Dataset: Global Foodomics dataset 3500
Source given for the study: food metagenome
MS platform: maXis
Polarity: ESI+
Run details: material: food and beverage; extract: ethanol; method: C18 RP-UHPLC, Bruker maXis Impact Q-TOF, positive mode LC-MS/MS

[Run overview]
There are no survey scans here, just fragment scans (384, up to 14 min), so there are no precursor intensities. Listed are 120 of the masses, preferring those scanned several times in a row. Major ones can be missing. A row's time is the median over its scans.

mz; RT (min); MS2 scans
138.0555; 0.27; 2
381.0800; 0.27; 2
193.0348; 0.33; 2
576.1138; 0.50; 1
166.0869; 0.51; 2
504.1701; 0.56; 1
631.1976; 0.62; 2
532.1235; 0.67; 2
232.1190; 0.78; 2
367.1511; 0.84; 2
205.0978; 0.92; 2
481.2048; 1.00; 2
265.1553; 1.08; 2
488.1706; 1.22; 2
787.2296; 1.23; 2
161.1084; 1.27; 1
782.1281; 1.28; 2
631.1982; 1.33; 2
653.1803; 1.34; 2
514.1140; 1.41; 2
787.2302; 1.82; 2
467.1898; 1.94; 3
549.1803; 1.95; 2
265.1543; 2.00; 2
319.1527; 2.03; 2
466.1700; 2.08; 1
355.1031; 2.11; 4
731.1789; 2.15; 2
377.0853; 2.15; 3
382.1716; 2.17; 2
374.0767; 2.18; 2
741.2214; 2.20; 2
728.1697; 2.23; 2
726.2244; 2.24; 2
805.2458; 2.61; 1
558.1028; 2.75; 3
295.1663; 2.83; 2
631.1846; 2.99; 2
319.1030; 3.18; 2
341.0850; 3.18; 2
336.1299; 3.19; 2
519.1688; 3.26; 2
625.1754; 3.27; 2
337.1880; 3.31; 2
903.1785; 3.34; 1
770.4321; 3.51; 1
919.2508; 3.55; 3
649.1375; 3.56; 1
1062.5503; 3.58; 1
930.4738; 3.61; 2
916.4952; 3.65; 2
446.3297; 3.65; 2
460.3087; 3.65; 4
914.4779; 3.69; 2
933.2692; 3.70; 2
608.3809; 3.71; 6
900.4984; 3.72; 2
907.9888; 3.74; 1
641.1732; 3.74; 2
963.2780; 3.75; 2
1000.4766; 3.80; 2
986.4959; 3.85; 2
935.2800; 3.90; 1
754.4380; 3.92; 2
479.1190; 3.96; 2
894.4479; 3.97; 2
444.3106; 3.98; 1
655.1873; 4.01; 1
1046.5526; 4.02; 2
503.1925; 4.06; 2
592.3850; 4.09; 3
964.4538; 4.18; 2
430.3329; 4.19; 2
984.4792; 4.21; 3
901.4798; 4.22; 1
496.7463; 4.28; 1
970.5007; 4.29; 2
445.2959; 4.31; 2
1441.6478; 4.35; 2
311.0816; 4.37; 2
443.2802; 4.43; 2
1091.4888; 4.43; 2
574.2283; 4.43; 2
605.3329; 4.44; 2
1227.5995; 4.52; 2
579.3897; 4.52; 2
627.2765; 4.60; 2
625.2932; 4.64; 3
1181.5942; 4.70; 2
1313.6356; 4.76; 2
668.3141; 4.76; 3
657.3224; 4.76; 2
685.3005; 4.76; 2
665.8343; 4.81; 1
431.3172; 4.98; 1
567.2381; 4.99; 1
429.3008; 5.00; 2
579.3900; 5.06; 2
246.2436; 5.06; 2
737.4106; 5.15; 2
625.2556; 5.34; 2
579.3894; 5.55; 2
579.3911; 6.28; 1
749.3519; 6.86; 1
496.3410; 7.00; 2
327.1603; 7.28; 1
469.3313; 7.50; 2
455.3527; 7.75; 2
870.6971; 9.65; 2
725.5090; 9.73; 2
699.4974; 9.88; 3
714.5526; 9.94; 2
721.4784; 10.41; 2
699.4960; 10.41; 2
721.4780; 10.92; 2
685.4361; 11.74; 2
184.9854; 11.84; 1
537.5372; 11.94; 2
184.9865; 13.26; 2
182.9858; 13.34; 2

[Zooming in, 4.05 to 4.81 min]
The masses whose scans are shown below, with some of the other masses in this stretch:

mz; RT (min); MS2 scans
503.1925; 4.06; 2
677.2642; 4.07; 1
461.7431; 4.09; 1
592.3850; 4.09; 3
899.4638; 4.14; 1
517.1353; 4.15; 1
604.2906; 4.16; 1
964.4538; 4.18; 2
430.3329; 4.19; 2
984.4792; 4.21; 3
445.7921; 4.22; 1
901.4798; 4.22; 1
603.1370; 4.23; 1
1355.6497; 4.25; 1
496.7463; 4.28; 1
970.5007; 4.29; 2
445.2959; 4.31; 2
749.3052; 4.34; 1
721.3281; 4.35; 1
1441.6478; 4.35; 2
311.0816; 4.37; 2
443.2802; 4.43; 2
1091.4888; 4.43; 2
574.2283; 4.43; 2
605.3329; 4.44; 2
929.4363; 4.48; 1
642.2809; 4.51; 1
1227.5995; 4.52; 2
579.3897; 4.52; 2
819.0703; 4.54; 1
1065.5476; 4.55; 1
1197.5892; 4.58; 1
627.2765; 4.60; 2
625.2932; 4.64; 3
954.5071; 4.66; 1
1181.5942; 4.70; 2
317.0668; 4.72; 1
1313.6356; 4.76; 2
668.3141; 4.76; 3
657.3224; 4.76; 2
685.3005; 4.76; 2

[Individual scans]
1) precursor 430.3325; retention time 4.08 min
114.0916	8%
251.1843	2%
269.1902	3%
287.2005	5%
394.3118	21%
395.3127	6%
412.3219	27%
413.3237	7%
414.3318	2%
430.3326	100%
Likely formula C27H43NO3 ([M+H]+, ion C27H44NO3+).
Peaks:
  114.0916 = C6H12NO+
  269.1902 = C19H25O+
  394.3118 = C27H40NO+
  412.3219 = C27H42NO2+
  430.3326 = C27H44NO3+ precursor
Possible structures for C27H43NO3 [M+H]+ (probability):
  CC1CCC2(NC1)OC1CC3C4C(O)C=C5CC(O)CCC5(C)C4CCC3(C)C1C2C 0.38
  Peiminine, CC1CCC2N(C1)CC1C3CC4C(CC(=O)C5CC(O)CCC54C)C3CCC1C2(C)O 0.04
  none of these 0.58

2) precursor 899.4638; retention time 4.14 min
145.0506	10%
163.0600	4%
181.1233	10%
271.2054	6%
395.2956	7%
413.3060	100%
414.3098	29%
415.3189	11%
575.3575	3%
Ion formula probably C45H71O18+.
Peaks:
  145.0506 = C6H9O4+
  163.0600 = C6H11O5+
  181.1233 = C11H17O2+
  395.2956 = C27H39O2+
  413.3060 = C27H41O3+

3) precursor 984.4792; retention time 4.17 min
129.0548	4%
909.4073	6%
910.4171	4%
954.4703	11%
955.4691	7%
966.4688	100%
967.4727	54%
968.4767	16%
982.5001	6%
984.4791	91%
Losses from the precursor: H2O to 966.4688, CH2O to 954.4703. Formula: undetermined. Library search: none.

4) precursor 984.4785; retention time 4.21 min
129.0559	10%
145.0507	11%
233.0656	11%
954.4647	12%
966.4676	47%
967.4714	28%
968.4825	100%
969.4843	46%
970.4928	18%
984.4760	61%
Losses from the precursor: H2O to 966.4676. By mass alone: 129.0559 C6H9O3+. Formula: undetermined. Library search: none.

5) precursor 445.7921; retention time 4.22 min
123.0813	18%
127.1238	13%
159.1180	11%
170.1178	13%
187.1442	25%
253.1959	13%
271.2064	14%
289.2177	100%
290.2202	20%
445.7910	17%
By mass alone: 159.1180 C12H15+, 127.1238 C7H15N2+, 123.0813 C8H11O+. Formula: undetermined. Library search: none.

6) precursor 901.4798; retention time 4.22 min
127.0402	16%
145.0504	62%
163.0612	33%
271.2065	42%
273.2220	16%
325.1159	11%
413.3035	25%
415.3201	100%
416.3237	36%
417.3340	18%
Likely formula C45H72O18 ([M+H]+, ion C45H73O18+). Likely class: Steroids and steroid derivatives.
Peaks:
  127.0402 = C6H7O3+
  145.0504 = C6H9O4+
  163.0612 = C6H11O5+
  271.2065 = C19H27O+
  273.2220 = C19H29O+
  325.1159 = C12H21O10+

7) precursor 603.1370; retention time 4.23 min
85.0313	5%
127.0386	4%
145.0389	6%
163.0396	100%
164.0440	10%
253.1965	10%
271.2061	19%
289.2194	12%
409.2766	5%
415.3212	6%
Ion formula probably C28H27O15+.
Peaks:
  163.0396 = C9H7O3+
Possible structures for C28H26O15 [M+H]+ (probability):
  O=C(O)CC(=O)OC1C(OC(=O)C=Cc2ccc(O)c(O)c2)CC(O)(C(=O)O)CC1OC(=O)C=Cc1ccc(O)c(O)c1 0.26
  COC(=O)C(=O)OC1(C(=O)O)CC(OC(=O)C=Cc2ccc(O)c(O)c2)C(O)C(OC(=O)C=Cc2ccc(O)c(O)c2)C1 0.10
  O=C(O)CC(=O)OC1CC(OC(=O)C=Cc2ccc(O)c(O)c2)(C(=O)O)CC(OC(=O)C=Cc2ccc(O)c(O)c2)C1O 0.09
  O=C(O)CC(=O)OC1CC(O)(C(=O)O)CC(OC(=O)C=Cc2ccc(O)c(O)c2)C1OC(=O)C=Cc1ccc(O)c(O)c1 0.06
  O=C(O)CC(=O)OC1(C(=O)O)CC(OC(=O)C=Cc2ccc(O)c(O)c2)C(O)C(OC(=O)C=Cc2ccc(O)c(O)c2)C1 0.04
  none of these 0.45

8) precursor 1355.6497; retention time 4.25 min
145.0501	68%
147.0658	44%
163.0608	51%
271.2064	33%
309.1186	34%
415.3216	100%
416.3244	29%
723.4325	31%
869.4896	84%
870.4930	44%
Ion formula probably C63H103O31+. Likely class: Steroids and steroid derivatives.
Peaks:
  145.0501 = C6H9O4+
  147.0658 = C6H11O4+
  163.0608 = C6H11O5+
  271.2064 = C19H27O+
  309.1186 = C12H21O9+
  415.3216 = C27H43O3+
  869.4896 = C45H73O16+
Possible structures for C63H102O31 [M+H]+ (probability):
  CC1CCC2(OC1)OC1CC3C4CC=C5CC(OC6OC(CO)C(OC7OC(C)C(OC8OC(COC9OC(CO)C(O)C(O)C9O)C(OC9OC(CO)C(O)C(O)C9O)C(O)C8O)C(O)C7O)C(O)C6OC6OC(C)C(O)C(O)C6O)CCC5(C)C4CCC3(C)C1C2C 0.10
  none of these 0.90

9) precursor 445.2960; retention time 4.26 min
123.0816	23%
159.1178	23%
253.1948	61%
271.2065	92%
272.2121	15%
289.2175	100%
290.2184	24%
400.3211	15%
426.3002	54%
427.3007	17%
Likely formula C27H40O5 ([M+H]+, ion C27H41O5+).
Peaks:
  123.0816 = C8H11O+
  159.1178 = C12H15+
  271.2065 = C19H27O+
  289.2175 = C19H29O2+
Possible structures for C27H40O5 [M+H]+ (probability):
  CC1C2C(CC3C4CC=C5CC(O)CCC5(C)C4CCC32C)OC12CCC(C(=O)O)CO2 (in silico) 0.06
  CC1COC2(OC3CC4C5CCC6CC(O)CCC6(C)C5CC(=O)C4(C)C3C2C)C(=O)C1 0.04
  none of these 0.90

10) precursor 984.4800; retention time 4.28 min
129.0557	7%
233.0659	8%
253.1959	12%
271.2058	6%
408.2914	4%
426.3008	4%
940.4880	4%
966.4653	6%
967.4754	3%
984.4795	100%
By mass alone: 129.0557 C6H9O3+. Formula: undetermined. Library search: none.

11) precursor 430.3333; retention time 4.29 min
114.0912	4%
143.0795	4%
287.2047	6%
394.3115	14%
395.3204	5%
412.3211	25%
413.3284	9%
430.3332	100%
Likely formula C27H43NO3 ([M+H]+, ion C27H44NO3+). Likely class: Steroids and steroid derivatives.
Peaks:
  114.0912 = C6H12NO+
  394.3115 = C27H40NO+
  395.3204 = C27H41NO+•
  412.3211 = C27H42NO2+
  430.3332 = C27H44NO3+ precursor
Possible structures for C27H43NO3 [M+H]+ (probability):
  CC1CCC2(NC1)OC1CC3C4C(O)C=C5CC(O)CCC5(C)C4CCC3(C)C1C2C 0.38
  Peiminine, CC1CCC2N(C1)CC1C3CC4C(CC(=O)C5CC(O)CCC54C)C3CCC1C2(C)O 0.04
  none of these 0.58

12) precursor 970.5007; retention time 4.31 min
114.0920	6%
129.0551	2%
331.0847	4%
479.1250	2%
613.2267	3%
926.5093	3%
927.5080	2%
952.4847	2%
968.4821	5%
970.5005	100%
Losses from the precursor: CO2 to 926.5093. By mass alone: 114.0920 C6H12NO+. Formula: undetermined. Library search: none.

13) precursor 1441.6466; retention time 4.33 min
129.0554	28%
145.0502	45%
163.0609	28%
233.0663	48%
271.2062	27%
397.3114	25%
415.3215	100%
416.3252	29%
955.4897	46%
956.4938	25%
By mass alone: 129.0554 C6H9O3+. Formula: undetermined. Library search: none.

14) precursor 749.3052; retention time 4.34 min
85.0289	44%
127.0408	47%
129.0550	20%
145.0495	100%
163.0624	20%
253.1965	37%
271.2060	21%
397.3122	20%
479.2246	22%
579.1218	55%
By mass alone: 85.0289 C4H5O2+. Formula: undetermined. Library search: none.

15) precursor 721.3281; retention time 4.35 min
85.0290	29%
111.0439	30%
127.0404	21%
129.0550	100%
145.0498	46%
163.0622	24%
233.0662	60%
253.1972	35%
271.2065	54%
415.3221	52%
Ion formula probably C33H53O17+.
Peaks:
  85.0290 = C4H5O2+
  111.0439 = C6H7O2+
  127.0404 = C6H7O3+
  129.0550 = C6H9O3+
  145.0498 = C6H9O4+
  233.0662 = C9H13O7+
  253.1972 = C19H25+
  271.2065 = C19H27O+
  415.3221 = C27H43O3+

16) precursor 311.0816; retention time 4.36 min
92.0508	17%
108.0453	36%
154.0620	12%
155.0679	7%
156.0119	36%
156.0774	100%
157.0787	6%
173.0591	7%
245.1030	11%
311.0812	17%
Likely Sulfadimethoxine, COc1cc(NS(=O)(=O)c2ccc(N)cc2)nc(OC)n1 (C12H14N4O4S, [M+H]+). Likely class: Benzene and substituted derivatives.
Peaks:
  92.0508 = C6H6N+ (piece *c1ccc(N)cc1)
  108.0453 = C6H6NO+
  154.0620 = C6H8N3O2+ (piece *Nc1cc(OC)nc(OC)n1)
  156.0119 = C6H6NO2S+ (piece *S(=O)(=O)c1ccc(N)cc1)
  156.0774 = C6H10N3O2+ (piece *Nc1cc(OC)nc(OC)n1)
  311.0812 = C12H15N4O4S+ precursor
Possible structures for C12H14N4O4S [M+H]+ (probability):
  Sulfadimethoxine, COc1cc(NS(=O)(=O)c2ccc(N)cc2)nc(OC)n1 0.78
  sulphamoprine, COc1cc(OC)nc(NS(=O)(=O)c2ccc(N)cc2)n1 0.09
  Sulfadoxine, COc1ncnc(NS(=O)(=O)c2ccc(N)cc2)c1OC 0.05
  none of these 0.08

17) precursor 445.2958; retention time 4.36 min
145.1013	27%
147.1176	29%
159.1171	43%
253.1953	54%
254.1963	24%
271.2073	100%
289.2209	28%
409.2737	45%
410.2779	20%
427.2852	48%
The ion is C27H41O5+. Likely class: Steroids and steroid derivatives.
Peaks:
  145.1013 = C11H13+
  147.1176 = C11H15+
  159.1171 = C12H15+
  253.1953 = C19H25+
  271.2073 = C19H27O+
  427.2852 = C27H39O4+

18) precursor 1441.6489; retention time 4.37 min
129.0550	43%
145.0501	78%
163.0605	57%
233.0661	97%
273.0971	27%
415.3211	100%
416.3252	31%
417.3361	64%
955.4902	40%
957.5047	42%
Formula: undetermined. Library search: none.

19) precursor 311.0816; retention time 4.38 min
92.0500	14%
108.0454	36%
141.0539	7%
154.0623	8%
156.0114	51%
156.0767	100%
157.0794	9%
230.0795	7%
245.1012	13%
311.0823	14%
Likely Sulfadimethoxine, COc1cc(NS(=O)(=O)c2ccc(N)cc2)nc(OC)n1 (C12H14N4O4S, [M+H]+). Likely class: Benzene and substituted derivatives.
Peaks:
  92.0500 = C6H6N+ (piece *c1ccc(N)cc1)
  108.0454 = C6H6NO+
  154.0623 = C6H8N3O2+ (piece *Nc1cc(OC)nc(OC)n1)
  156.0114 = C6H6NO2S+ (piece *S(=O)(=O)c1ccc(N)cc1)
  156.0767 = C6H10N3O2+ (piece *Nc1cc(OC)nc(OC)n1)
  311.0823 = C12H15N4O4S+ precursor
Possible structures for C12H14N4O4S [M+H]+ (probability):
  Sulfadimethoxine, COc1cc(NS(=O)(=O)c2ccc(N)cc2)nc(OC)n1 0.79
  sulphamoprine, COc1cc(OC)nc(NS(=O)(=O)c2ccc(N)cc2)n1 0.09
  Sulfadoxine, COc1ncnc(NS(=O)(=O)c2ccc(N)cc2)c1OC 0.05
  none of these 0.07

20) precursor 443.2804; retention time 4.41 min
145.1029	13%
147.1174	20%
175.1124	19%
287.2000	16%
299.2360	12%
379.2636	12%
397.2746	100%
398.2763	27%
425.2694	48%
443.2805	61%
The ion is C27H39O5+.
Peaks:
  145.1029 = C11H13+
  147.1174 = C11H15+
  175.1124 = C12H15O+
  379.2636 = C26H35O2+
  397.2746 = C26H37O3+
  425.2694 = C27H37O4+
  443.2805 = C27H39O5+ precursor

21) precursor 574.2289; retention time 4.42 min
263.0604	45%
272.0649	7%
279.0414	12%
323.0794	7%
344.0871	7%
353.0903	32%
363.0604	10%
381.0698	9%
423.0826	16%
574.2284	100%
Formula: undetermined. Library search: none.

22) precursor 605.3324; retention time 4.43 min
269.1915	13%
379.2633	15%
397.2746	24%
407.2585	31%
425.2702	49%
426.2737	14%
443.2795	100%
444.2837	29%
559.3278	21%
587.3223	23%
Likely formula C33H48O10 ([M+H]+, ion C33H49O10+).
Peaks:
  269.1915 = C19H25O+
  379.2633 = C26H35O2+
  397.2746 = C26H37O3+
  407.2585 = C27H35O3+
  425.2702 = C27H37O4+
  443.2795 = C27H39O5+
  559.3278 = C32H47O8+
  587.3223 = C33H47O9+

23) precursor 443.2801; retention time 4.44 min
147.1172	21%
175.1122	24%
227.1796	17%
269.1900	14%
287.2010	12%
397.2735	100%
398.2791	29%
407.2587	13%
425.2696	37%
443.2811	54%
The ion is C27H39O5+.
Peaks:
  147.1172 = C11H15+
  175.1122 = C12H15O+
  227.1796 = C17H23+
  269.1900 = C19H25O+
  287.2010 = C19H27O2+
  407.2587 = C27H35O3+
  425.2696 = C27H37O4+
  443.2811 = C27H39O5+ precursor

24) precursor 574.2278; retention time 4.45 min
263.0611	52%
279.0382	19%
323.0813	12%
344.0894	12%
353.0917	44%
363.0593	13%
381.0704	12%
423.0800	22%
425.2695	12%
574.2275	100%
Ion formula probably C27H37NNaO11+. This ion alone may not settle the call.
Peaks:
  263.0611 = C6H15O11+
  279.0382 = C12H9NO7+•
  574.2275 = C27H37NNaO11+ precursor

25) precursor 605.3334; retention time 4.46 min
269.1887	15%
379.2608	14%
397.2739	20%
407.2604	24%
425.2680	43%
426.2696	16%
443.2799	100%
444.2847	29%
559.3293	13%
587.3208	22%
Losses from the precursor: CH2O2 to 559.3293, C6H10O5 to 443.2799. Candidate ion formulas, none certain: C32H46N4NaO6+ 0.24. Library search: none.

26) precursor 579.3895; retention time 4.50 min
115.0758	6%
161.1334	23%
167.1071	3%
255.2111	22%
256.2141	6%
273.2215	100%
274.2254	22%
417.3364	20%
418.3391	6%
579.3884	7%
[M+H]+ of C33H54O8; probably Timosaponin a1, CC1CCC2(OC1)OC1CC3C4CCC5CC(OC6OC(CO)C(O)C(O)C6O)CCC5(C)C4CCC3(C)C1C2C or a near isomer.
Peaks:
  115.0758 = C6H11O2+
  161.1334 = C12H17+
  255.2111 = C19H27+
  273.2215 = C19H29O+
  417.3364 = C27H45O3+
  579.3884 = C33H55O8+ precursor
Possible structures (probability):
  Timosaponin a1, CC1CCC2(OC1)OC1CC3C4CCC5CC(OC6OC(CO)C(O)C(O)C6O)CCC5(C)C4CCC3(C)C1C2C as [M+H]+ 0.20
  Asparagoside B, CC(CCC1(O)OC2CC3C4CCC5CC(O)CCC5(C)C4CCC3(C)C2C1C)COC1OC(CO)C(O)C(O)C1O as [M+H-H2O]+ 0.07
  none of these 0.73

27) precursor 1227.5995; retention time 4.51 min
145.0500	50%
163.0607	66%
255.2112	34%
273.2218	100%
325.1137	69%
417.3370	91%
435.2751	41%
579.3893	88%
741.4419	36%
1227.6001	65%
[M+H-H2O]+ of C57H96O29; a weak lead is CC(CCC1(O)OC2CC3C4CCC5CC(OC6OC(CO)C(OC7OC(CO)C(O)C(OC8OC(CO)C(O)C(O)C8O)C7OC7OC(CO)C(O)C(O)C7O)C(O)C6O)CCC5(C)C4CCC3(C)C2C1C)COC1OC(CO)C(O)C(O)C1O or something close to it. Likely class: Steroids and steroid derivatives.
Peaks:
  145.0500 = C6H9O4+
  163.0607 = C6H11O5+
  255.2112 = C19H27+
  273.2218 = C19H29O+
  325.1137 = C12H21O10+
  417.3370 = C27H45O3+
  435.2751 = C25H39O6+
  1227.6001 = C57H95O28+ precursor

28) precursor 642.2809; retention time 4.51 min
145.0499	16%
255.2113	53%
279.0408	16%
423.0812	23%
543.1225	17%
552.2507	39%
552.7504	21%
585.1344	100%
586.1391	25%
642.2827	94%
Formula: undetermined. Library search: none.

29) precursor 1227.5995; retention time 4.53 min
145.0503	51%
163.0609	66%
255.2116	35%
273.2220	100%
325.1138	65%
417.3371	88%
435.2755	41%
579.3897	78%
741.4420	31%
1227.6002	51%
[M+H-H2O]+ of C57H96O29; a weak lead is CC(CCC1(O)OC2CC3C4CCC5CC(OC6OC(CO)C(OC7OC(CO)C(O)C(OC8OC(CO)C(O)C(O)C8O)C7OC7OC(CO)C(O)C(O)C7O)C(O)C6O)CCC5(C)C4CCC3(C)C2C1C)COC1OC(CO)C(O)C(O)C1O or something close to it. Likely class: Steroids and steroid derivatives.
Peaks:
  145.0503 = C6H9O4+
  163.0609 = C6H11O5+
  255.2116 = C19H27+
  273.2220 = C19H29O+
  325.1138 = C12H21O10+
  417.3371 = C27H45O3+
  435.2755 = C25H39O6+
  1227.6002 = C57H95O28+ precursor

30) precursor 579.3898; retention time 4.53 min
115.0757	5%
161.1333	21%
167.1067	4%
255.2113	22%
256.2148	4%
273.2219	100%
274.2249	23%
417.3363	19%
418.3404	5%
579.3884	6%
[M+H]+ of C33H54O8; probably Timosaponin a1, CC1CCC2(OC1)OC1CC3C4CCC5CC(OC6OC(CO)C(O)C(O)C6O)CCC5(C)C4CCC3(C)C1C2C or a near isomer.
Peaks:
  115.0757 = C6H11O2+
  161.1333 = C12H17+
  255.2113 = C19H27+
  273.2219 = C19H29O+
  579.3884 = C33H55O8+ precursor
Possible structures (probability):
  Timosaponin a1, CC1CCC2(OC1)OC1CC3C4CCC5CC(OC6OC(CO)C(O)C(O)C6O)CCC5(C)C4CCC3(C)C1C2C as [M+H]+ 0.20
  Asparagoside B, CC(CCC1(O)OC2CC3C4CCC5CC(O)CCC5(C)C4CCC3(C)C2C1C)COC1OC(CO)C(O)C(O)C1O as [M+H-H2O]+ 0.07
  none of these 0.73

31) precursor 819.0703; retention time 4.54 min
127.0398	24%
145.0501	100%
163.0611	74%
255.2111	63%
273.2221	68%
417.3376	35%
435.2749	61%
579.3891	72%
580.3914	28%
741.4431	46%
By mass alone: 127.0398 C6H7O3+. Formula: undetermined. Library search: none.

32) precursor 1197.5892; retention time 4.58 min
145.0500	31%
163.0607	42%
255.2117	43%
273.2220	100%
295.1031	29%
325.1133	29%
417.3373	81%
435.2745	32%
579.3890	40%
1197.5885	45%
[M+H]+ of C56H92O27; a weak lead is CC1CCC2(OC1)OC1CC3C4CCC5CC(OC6OC(CO)C(OC7OC(CO)C(O)C(OC8OC(CO)C(O)C(OC9OCC(O)C(O)C9O)C8O)C7OC7OC(CO)C(O)C(O)C7O)C(O)C6O)CCC5(C)C4CCC3(C)C1C2C or something close to it. Likely class: Steroids and steroid derivatives.
Peaks:
  145.0500 = C6H9O4+
  163.0607 = C6H11O5+
  255.2117 = C19H27+
  273.2220 = C19H29O+
  295.1031 = C11H19O9+
  325.1133 = C12H21O10+
  417.3373 = C27H45O3+
  435.2745 = C25H39O6+
  1197.5885 = C56H93O27+ precursor

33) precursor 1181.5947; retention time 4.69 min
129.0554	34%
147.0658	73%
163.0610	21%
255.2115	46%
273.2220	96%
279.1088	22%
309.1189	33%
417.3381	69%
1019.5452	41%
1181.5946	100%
The ion is C56H93O26+. Likely class: Steroids and steroid derivatives.
Peaks:
  129.0554 = C6H9O3+
  147.0658 = C6H11O4+
  163.0610 = C6H11O5+
  255.2115 = C19H27+
  273.2220 = C19H29O+
  279.1088 = C11H19O8+
  309.1189 = C12H21O9+
  417.3381 = C27H45O3+
  1019.5452 = C50H83O21+
  1181.5946 = C56H93O26+ precursor

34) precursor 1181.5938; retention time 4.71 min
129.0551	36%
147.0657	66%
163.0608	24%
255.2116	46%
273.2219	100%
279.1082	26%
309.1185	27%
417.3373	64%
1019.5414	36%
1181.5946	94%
The ion is C56H93O26+. Likely class: Steroids and steroid derivatives.
Peaks:
  129.0551 = C6H9O3+
  147.0657 = C6H11O4+
  163.0608 = C6H11O5+
  255.2116 = C19H27+
  273.2219 = C19H29O+
  279.1082 = C11H19O8+
  309.1185 = C12H21O9+
  417.3373 = C27H45O3+
  1181.5946 = C56H93O26+ precursor

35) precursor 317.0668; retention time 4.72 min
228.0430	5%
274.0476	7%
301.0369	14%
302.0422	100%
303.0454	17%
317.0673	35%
Neutral formula C16H12O7 ([M+H]+); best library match 3-O-methylquercetin, SMILES COc1c(-c2ccc(O)c(O)c2)oc2cc(O)cc(O)c2c1=O. Could also be Azaleatin (COc1cc(O)cc2oc(-c3ccc(O)c(O)c3)c(O)c(=O)c12). Belongs to Phenylpropanoids and polyketides / Flavonoids.
Peaks:
  301.0369 = C15H9O7+
  302.0422 = C15H10O7+•
  317.0673 = C16H13O7+ precursor

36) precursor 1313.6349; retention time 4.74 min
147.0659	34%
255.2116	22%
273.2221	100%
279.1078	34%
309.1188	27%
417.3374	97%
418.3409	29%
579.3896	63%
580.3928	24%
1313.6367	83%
Likely formula C61H98O30 ([M+H]+, ion C61H99O30+). What was isolated is the M+2 isotope of that ion.

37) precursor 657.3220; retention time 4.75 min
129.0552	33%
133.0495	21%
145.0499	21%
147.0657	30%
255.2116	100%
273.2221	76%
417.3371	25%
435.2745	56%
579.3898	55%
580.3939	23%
By mass alone: 129.0552 C6H9O3+. Formula: undetermined. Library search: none.

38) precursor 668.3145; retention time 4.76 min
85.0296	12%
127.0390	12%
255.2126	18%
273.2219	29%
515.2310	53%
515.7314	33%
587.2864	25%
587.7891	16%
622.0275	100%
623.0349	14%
By mass alone: 85.0296 C4H5O2+. Formula: undetermined. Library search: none.

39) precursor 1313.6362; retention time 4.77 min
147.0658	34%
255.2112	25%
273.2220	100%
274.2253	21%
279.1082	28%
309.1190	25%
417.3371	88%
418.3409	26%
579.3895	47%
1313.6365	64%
Likely formula C61H98O30 ([M+H]+, ion C61H99O30+). What was isolated is the M+2 isotope of that ion.

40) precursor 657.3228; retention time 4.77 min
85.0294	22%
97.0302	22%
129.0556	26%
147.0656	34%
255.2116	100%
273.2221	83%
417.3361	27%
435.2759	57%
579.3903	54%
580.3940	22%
By mass alone: 129.0556 C6H9O3+, 85.0294 C4H5O2+. Formula: undetermined. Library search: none.

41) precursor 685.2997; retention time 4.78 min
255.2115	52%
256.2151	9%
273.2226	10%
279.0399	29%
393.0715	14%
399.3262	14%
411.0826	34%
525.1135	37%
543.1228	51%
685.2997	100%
Formula: undetermined. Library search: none.

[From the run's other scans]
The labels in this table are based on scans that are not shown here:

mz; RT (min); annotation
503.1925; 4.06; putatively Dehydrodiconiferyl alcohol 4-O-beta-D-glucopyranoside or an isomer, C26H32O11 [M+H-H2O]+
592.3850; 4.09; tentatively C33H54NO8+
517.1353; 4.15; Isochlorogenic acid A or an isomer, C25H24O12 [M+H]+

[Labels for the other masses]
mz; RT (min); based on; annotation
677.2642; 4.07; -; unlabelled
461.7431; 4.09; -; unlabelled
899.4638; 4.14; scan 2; tentatively C45H71O18+
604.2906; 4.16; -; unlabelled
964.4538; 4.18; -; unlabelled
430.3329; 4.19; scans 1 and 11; probably C27H43NO3 [M+H]+
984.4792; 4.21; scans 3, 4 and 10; unlabelled
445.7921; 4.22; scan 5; unlabelled
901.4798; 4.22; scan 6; probably C45H72O18 [M+H]+
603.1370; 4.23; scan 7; tentatively C28H27O15+
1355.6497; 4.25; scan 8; tentatively C63H103O31+
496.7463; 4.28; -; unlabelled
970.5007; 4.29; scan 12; unlabelled
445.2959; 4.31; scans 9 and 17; probably C27H40O5 [M+H]+
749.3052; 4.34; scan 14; unlabelled
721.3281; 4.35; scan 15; tentatively C33H53O17+
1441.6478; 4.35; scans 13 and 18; unlabelled
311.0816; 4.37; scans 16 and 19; likely Sulfadimethoxine, C12H14N4O4S [M+H]+, often an added standard
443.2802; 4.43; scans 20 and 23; C27H39O5+
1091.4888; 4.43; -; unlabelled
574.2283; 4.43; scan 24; tentatively C27H37NNaO11+
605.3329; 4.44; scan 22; probably C33H48O10 [M+H]+
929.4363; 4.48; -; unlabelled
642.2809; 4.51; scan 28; unlabelled
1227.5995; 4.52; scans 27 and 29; tentatively CC(CCC1(O)OC2CC3C4CCC5CC(OC6OC(CO)C(OC7OC(CO)C(O)C(OC8OC(CO)C(O)C(O)C8O)C7OC7OC(CO)C(O)C(O)C7O)C(O)C6O)CCC5(C)C4CCC3(C)C2C1C)COC1OC(CO)C(O)C(O)C1O or an isomer, C57H96O29 [M+H-H2O]+
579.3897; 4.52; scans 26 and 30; likely Timosaponin a1 or an isomer, C33H54O8 [M+H]+
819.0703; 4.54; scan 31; unlabelled
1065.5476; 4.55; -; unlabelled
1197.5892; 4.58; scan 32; tentatively CC1CCC2(OC1)OC1CC3C4CCC5CC(OC6OC(CO)C(OC7OC(CO)C(O)C(OC8OC(CO)C(O)C(OC9OCC(O)C(O)C9O)C8O)C7OC7OC(CO)C(O)C(O)C7O)C(O)C6O)CCC5(C)C4CCC3(C)C1C2C or an isomer, C56H92O27 [M+H]+
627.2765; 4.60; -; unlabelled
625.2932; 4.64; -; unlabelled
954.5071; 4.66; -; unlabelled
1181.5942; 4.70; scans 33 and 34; C56H93O26+
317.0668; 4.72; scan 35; putatively 3-O-methylquercetin or an isomer, C16H12O7 [M+H]+
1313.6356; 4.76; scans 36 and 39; perhaps an isotope peak of C61H99O30+
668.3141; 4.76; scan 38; unlabelled
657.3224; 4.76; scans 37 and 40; unlabelled
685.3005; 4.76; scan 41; unlabelled